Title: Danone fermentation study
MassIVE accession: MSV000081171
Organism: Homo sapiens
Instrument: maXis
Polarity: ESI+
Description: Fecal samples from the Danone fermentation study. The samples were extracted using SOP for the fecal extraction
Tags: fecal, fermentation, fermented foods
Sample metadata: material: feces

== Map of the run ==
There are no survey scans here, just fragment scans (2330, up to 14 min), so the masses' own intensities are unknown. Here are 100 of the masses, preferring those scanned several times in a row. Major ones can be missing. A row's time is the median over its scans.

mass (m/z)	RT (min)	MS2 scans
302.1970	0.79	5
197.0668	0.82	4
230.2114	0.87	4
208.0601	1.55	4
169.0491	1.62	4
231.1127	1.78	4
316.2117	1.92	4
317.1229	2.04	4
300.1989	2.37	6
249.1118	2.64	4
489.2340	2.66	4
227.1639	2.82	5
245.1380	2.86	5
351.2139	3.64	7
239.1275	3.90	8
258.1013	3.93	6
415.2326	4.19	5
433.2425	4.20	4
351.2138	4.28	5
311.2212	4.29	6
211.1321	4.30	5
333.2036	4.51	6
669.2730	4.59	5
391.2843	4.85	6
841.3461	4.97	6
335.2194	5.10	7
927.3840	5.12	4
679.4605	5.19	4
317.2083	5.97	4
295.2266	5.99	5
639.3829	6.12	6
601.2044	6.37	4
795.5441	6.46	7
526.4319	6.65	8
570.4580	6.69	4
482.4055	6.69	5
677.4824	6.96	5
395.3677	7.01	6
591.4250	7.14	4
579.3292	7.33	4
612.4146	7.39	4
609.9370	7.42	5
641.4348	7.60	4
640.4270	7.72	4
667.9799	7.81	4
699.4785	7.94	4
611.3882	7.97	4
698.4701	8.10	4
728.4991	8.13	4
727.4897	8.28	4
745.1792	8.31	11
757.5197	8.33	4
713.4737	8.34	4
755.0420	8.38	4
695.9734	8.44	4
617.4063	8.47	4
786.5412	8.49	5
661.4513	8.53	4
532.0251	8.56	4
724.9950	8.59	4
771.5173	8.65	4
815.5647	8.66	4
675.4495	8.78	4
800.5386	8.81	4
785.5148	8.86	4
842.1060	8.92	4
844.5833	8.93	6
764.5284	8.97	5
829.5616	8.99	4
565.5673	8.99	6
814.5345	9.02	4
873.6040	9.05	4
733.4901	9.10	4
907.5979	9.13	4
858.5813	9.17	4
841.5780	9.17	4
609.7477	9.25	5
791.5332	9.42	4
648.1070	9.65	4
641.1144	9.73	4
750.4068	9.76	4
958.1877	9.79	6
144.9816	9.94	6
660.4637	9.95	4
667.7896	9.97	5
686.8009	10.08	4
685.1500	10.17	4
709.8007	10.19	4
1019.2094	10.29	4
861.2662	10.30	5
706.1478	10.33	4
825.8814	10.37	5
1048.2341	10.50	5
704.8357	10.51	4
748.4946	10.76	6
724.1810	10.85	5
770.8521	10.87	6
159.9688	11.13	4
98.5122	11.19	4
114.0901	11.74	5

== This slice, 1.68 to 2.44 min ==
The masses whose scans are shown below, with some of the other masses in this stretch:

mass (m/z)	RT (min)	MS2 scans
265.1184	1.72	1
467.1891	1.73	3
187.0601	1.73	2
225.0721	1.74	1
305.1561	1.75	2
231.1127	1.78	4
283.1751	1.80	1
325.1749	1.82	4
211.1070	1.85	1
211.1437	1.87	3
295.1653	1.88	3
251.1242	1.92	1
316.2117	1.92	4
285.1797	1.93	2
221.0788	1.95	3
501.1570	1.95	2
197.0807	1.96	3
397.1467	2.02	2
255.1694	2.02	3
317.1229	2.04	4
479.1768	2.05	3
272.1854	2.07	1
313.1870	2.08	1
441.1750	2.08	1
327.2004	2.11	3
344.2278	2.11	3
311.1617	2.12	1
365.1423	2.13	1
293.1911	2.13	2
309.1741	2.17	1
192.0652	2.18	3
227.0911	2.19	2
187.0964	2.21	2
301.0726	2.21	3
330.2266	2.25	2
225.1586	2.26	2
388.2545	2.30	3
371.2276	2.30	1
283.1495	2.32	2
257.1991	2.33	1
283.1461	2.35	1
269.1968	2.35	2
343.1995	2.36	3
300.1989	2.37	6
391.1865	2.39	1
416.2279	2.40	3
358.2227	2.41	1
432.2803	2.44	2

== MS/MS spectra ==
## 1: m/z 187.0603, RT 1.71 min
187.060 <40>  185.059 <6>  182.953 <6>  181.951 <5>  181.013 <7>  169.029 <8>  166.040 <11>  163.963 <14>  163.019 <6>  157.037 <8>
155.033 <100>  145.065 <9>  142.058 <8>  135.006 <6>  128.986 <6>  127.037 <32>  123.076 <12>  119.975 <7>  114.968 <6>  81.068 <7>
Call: The ion is C8H11O5+. A better scan would help confirm this.

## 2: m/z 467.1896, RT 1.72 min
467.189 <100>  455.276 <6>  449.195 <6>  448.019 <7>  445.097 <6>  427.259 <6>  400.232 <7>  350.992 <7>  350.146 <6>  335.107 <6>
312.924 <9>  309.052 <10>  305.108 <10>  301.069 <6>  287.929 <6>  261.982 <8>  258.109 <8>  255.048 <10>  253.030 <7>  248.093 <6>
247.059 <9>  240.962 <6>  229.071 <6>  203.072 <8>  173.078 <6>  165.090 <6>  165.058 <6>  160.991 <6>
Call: Tentative composition C21H32NaO10+. A better scan would help confirm this.

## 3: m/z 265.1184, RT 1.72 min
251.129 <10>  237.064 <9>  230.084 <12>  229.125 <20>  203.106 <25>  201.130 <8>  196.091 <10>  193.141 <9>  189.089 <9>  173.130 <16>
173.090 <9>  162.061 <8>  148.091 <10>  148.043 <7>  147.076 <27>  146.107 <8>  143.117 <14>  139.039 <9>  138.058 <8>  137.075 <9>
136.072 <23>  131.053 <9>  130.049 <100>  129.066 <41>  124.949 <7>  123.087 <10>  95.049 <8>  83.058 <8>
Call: Tentatively Phenylacetylglutamine, NC(=O)CCC(NC(=O)Cc1ccccc1)C(=O)O (C13H16N2O4, [M+H]+). (p = 0.58). Class: Carboxylic acids and derivatives.
Structure candidates for C13H16N2O4 [M+H]+, most likely first: Phenylacetylglutamine, NC(=O)CCC(NC(=O)Cc1ccccc1)C(=O)O: 0.58 | other: 0.42
Fragment ions: 147.076 C5H11N2O3+ (loss of C8H6O) | 139.039 C7H7O3+ (loss of C6H10N2O) | 130.049 C5H8NO3+ (loss of C8H9NO) | 129.066 C5H9N2O2+ (loss of C8H8O2) | 95.049 C6H7O+ (loss of C7H10N2O3)

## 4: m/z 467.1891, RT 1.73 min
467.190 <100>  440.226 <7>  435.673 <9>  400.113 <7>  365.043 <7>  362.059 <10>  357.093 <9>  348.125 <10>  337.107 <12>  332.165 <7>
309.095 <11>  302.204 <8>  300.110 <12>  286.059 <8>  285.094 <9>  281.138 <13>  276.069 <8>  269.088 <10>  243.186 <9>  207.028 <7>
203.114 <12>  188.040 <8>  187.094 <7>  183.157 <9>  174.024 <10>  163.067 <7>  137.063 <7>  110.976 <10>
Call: Tentative composition C21H32NaO10+. A better scan would help confirm this.

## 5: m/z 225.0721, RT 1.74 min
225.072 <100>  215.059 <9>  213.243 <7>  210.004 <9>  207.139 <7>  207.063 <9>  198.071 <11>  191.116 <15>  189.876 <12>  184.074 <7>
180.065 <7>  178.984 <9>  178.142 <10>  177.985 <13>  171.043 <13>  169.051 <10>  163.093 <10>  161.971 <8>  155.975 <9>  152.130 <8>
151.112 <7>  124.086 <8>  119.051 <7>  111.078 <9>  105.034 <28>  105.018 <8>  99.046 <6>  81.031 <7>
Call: Small ions: 105.018 C3H5O4+.

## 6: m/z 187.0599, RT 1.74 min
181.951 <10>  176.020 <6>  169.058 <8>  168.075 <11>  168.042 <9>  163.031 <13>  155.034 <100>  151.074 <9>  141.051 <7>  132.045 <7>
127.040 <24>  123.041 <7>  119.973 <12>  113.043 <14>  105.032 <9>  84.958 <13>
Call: The ion is C8H11O5+. (p = 0.93).
Structure candidates for C8H10O5 [M+H]+, most likely first: methyl 5-hydroxy-4,5-dimethyl-2-oxofuran-3-carboxylate, COC(=O)C1=C(C)C(C)(O)OC1=O: 0.08 | 5,6-dimethoxybenzene-1,2,4-triol, COc1c(O)cc(O)c(O)c1OC: 0.04 | COC1COC=C(CC(=O)O)C1=O (in silico): 0.03 | other: 0.85
Fragment ions: 155.034 C7H7O4+ (loss of CH4O) | 127.040 C6H7O3+ (loss of C2H4O2)

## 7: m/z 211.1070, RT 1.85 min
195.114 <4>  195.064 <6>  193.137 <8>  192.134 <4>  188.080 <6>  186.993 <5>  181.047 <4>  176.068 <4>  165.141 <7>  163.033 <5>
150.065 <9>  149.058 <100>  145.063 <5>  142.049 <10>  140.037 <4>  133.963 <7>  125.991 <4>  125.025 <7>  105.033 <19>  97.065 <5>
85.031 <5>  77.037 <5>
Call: Small ions: 142.049 C6H8NO3+, 97.065 C6H9O+.

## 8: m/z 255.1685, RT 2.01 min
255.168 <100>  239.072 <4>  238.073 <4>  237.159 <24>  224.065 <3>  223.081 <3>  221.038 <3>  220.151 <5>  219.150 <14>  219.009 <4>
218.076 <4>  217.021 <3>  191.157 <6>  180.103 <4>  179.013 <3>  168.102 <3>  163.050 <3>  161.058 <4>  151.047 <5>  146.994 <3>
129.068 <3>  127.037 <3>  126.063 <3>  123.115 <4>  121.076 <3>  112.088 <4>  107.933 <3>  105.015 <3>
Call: Precursor loses H2O to 237.159. Small ions: 121.076 C7H9N2+.

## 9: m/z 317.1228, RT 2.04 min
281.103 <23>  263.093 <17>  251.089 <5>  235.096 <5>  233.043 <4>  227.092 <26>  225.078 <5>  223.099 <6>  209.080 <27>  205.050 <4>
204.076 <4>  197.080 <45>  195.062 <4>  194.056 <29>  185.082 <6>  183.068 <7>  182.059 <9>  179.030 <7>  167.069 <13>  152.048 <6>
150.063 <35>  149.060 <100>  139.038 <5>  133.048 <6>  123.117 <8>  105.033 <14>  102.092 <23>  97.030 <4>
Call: The ion is C14H21O8+. Possibly formed in the source. (p = 0.98).
Fragment ions: 281.103 C14H17O6+ (loss of 2 H2O) | 235.096 C13H15O4+ | 233.043 C12H9O5+ | 227.092 C11H15O5+ (loss of C3H6O3) | 209.080 C11H13O4+ (loss of C3H8O4) | 197.080 C10H13O4+ (loss of C4H8O4) | 194.056 C10H10O4+• | 185.082 C9H13O4+ (loss of C5H8O4) | 167.069 C9H11O3+ (loss of C5H10O5) | 149.060 C9H9O2+ (loss of C5H12O6) | 123.117 C9H15+ (loss of C5H6O8) | 105.033 C7H5O+

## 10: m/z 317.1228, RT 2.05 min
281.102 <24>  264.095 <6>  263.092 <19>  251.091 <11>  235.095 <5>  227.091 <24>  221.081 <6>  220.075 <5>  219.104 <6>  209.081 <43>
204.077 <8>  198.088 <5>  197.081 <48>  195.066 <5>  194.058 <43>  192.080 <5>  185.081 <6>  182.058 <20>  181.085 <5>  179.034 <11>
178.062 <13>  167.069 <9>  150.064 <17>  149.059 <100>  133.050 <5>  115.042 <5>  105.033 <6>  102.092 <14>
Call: The ion is C14H21O8+. Possibly formed in the source. (p = 0.98).
Fragment ions: 281.102 C14H17O6+ (loss of 2 H2O) | 263.092 C14H15O5+ (loss of 3 H2O) | 251.091 C13H15O5+ | 227.091 C11H15O5+ (loss of C3H6O3) | 221.081 C12H13O4+ | 209.081 C11H13O4+ (loss of C3H8O4) | 197.081 C10H13O4+ (loss of C4H8O4) | 194.058 C10H10O4+• | 185.081 C9H13O4+ (loss of C5H8O4) | 182.058 C9H10O4+• | 181.085 C10H13O3+ (loss of C4H8O5) | 178.062 C10H10O3+• | 167.069 C9H11O3+ (loss of C5H10O5) | 149.059 C9H9O2+ (loss of C5H12O6) | 133.050 C5H9O4+ (loss of C9H12O4) | 105.033 C7H5O+

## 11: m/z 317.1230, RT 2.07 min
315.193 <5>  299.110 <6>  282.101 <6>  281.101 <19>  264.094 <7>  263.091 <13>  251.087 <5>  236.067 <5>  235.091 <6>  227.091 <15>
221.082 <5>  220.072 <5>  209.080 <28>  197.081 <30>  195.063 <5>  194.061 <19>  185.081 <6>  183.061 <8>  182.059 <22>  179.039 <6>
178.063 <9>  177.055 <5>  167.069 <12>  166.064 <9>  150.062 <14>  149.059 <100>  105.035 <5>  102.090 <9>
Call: The ion is C14H21O8+. Possibly formed in the source. (p = 0.98).
Fragment ions: 281.101 C14H17O6+ (loss of 2 H2O) | 263.091 C14H15O5+ (loss of 3 H2O) | 227.091 C11H15O5+ (loss of C3H6O3) | 221.082 C12H13O4+ | 209.080 C11H13O4+ (loss of C3H8O4) | 197.081 C10H13O4+ (loss of C4H8O4) | 185.081 C9H13O4+ (loss of C5H8O4) | 167.069 C9H11O3+ (loss of C5H10O5) | 149.059 C9H9O2+ (loss of C5H12O6)

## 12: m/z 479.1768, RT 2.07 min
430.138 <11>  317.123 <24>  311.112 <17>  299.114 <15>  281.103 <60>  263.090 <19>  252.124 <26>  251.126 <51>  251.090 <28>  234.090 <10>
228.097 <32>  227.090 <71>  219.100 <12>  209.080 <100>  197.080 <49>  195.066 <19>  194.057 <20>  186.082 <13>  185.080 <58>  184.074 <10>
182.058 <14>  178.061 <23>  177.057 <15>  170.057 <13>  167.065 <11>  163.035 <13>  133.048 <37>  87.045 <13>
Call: Formula C20H30O13, ion [M+H]+. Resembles Kelampayoside A (COc1cc(OC2OC(COC3OCC(O)(CO)C3O)C(O)C(O)C2O)cc(OC)c1OC) but not peak for peak; possibly an isomer. Alternative with the same formula: 2-[(3,4,5-trihydroxyoxan-2-yl)oxymethyl]-6-(3,4,5-trimethoxyphenoxy)oxane-3,4,5-triol (COc1cc(OC2OC(COC3OCC(O)C(O)C3O)C(O)C(O)C2O)cc(OC)c1OC).
Fragment ions: 311.112 C15H19O7+ (loss of C5H12O6) | 281.103 C14H17O6+ (loss of C6H14O7) | 263.090 C14H15O5+ | 251.090 C13H15O5+ | 227.090 C11H15O5+ | 219.100 C13H15O3+ | 209.080 C11H13O4+ | 197.080 C10H13O4+ | 195.066 C10H11O4+ | 194.057 C10H10O4+• | 185.080 C9H13O4+ | 182.058 C9H10O4+• | 170.057 C8H10O4+•

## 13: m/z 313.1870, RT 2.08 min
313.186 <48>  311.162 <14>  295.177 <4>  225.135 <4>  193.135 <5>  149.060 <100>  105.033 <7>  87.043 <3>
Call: Ranked ion formulas (unconfirmed): C14H25N4O4+, score 0.22.

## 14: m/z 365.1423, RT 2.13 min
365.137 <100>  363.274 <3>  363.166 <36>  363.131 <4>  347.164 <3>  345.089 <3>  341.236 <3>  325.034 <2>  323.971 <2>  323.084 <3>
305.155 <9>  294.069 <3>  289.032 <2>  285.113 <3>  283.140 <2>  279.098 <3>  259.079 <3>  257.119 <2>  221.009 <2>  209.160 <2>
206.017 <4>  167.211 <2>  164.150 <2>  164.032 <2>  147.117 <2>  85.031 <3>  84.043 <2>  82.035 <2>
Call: Small ions: 147.117 C11H15+, 84.043 C4H6NO+.

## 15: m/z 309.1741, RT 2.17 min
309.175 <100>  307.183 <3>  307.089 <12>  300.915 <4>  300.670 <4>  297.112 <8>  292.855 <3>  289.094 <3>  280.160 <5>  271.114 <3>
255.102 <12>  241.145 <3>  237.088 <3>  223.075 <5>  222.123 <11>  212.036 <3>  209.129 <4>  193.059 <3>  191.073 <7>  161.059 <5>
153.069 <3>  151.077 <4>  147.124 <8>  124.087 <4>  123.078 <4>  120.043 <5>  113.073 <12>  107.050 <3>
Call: Small ions: 147.124 C5H15N4O+.

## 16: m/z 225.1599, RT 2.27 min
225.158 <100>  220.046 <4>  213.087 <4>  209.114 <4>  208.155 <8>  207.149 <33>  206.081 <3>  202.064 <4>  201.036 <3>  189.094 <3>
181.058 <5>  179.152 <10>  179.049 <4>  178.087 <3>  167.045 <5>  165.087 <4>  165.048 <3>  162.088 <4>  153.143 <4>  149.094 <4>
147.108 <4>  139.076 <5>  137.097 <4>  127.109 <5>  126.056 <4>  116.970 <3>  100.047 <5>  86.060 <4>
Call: Tentative composition C12H21N2O2+.

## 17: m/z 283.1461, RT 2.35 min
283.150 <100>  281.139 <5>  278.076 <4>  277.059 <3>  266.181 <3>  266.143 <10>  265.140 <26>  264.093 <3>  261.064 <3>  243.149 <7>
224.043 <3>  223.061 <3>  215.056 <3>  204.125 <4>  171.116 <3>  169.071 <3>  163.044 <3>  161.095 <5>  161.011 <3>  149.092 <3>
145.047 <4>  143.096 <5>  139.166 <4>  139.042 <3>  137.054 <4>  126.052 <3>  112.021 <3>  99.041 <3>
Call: Unassigned.

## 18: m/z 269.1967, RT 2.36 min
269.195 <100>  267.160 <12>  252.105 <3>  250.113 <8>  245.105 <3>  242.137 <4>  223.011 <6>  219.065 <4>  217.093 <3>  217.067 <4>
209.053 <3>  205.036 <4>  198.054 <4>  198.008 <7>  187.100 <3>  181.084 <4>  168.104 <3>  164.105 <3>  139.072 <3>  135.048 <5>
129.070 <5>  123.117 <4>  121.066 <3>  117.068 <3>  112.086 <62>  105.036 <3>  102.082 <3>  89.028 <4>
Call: Small ions: 112.086 C5H10N3+.

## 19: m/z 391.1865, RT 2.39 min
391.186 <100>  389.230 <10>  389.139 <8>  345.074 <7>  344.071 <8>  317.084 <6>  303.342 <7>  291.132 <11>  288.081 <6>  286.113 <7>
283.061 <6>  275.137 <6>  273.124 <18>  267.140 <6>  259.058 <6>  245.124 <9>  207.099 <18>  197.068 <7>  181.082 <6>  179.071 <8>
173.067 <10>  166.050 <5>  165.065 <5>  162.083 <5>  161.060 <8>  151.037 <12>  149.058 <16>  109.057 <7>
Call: No confident match or formula.

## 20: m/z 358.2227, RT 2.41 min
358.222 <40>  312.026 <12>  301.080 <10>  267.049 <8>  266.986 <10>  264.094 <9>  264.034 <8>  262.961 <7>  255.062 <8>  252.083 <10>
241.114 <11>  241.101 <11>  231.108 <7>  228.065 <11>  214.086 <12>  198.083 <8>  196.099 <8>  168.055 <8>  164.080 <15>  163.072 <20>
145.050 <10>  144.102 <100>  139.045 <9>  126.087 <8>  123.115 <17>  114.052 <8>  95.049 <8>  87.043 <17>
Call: Tentative composition C18H32NO6+.

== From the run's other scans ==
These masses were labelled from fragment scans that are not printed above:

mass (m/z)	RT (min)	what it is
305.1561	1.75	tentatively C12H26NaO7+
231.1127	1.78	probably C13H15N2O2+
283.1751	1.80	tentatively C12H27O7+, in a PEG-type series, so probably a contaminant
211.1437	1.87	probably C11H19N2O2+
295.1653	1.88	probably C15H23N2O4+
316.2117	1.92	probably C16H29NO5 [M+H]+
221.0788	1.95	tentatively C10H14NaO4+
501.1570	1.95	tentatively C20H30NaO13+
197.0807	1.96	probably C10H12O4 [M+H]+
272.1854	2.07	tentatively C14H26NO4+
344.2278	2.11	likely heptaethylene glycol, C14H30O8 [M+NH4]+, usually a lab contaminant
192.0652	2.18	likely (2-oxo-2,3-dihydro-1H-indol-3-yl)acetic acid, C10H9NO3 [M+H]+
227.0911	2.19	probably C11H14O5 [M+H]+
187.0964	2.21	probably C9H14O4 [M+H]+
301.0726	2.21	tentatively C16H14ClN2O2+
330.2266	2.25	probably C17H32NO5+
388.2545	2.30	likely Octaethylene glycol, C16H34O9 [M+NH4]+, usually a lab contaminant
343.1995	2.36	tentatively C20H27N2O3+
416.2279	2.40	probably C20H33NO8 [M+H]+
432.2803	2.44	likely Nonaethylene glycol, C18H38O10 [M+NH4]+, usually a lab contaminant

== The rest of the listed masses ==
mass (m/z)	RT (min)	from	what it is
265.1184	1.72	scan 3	tentatively Phenylacetylglutamine, C13H16N2O4 [M+H]+
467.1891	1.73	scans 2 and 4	tentatively C21H32NaO10+
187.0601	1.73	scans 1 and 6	probably C8H11O5+
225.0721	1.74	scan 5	unassigned
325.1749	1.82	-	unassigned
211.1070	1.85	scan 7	unassigned
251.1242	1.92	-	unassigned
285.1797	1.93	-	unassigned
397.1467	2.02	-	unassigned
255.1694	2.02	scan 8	unassigned
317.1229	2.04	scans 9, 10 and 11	C14H21O8+
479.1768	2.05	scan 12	tentatively Kelampayoside A or an isomer, C20H30O13 [M+H]+
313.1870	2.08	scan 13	unassigned
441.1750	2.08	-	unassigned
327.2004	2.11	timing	probably [M+H]+ of the molecule that gives 344.2278 (likely heptaethylene glycol), usually a lab contaminant
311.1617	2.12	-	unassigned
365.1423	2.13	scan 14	unassigned
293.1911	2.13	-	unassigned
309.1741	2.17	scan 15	unassigned
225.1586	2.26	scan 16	tentatively C12H21N2O2+
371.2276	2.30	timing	probably [M+H]+ of the molecule that gives 388.2545 (likely Octaethylene glycol), usually a lab contaminant
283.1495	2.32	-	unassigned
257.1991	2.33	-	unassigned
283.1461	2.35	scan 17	unassigned
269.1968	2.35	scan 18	unassigned
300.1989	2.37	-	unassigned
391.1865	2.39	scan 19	unassigned
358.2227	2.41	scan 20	tentatively C18H32NO6+

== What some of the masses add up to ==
- At 2.11 min, 2 masses probably come from one molecule, likely heptaethylene glycol (C14H30O8), usually a lab contaminant: 344.2278 [M+NH4]+ and 327.2004 [M+H]+.
- At 2.30 min, 2 masses probably come from one molecule, likely Octaethylene glycol (C16H34O9), usually a lab contaminant: 388.2545 [M+NH4]+ and 371.2276 [M+H]+.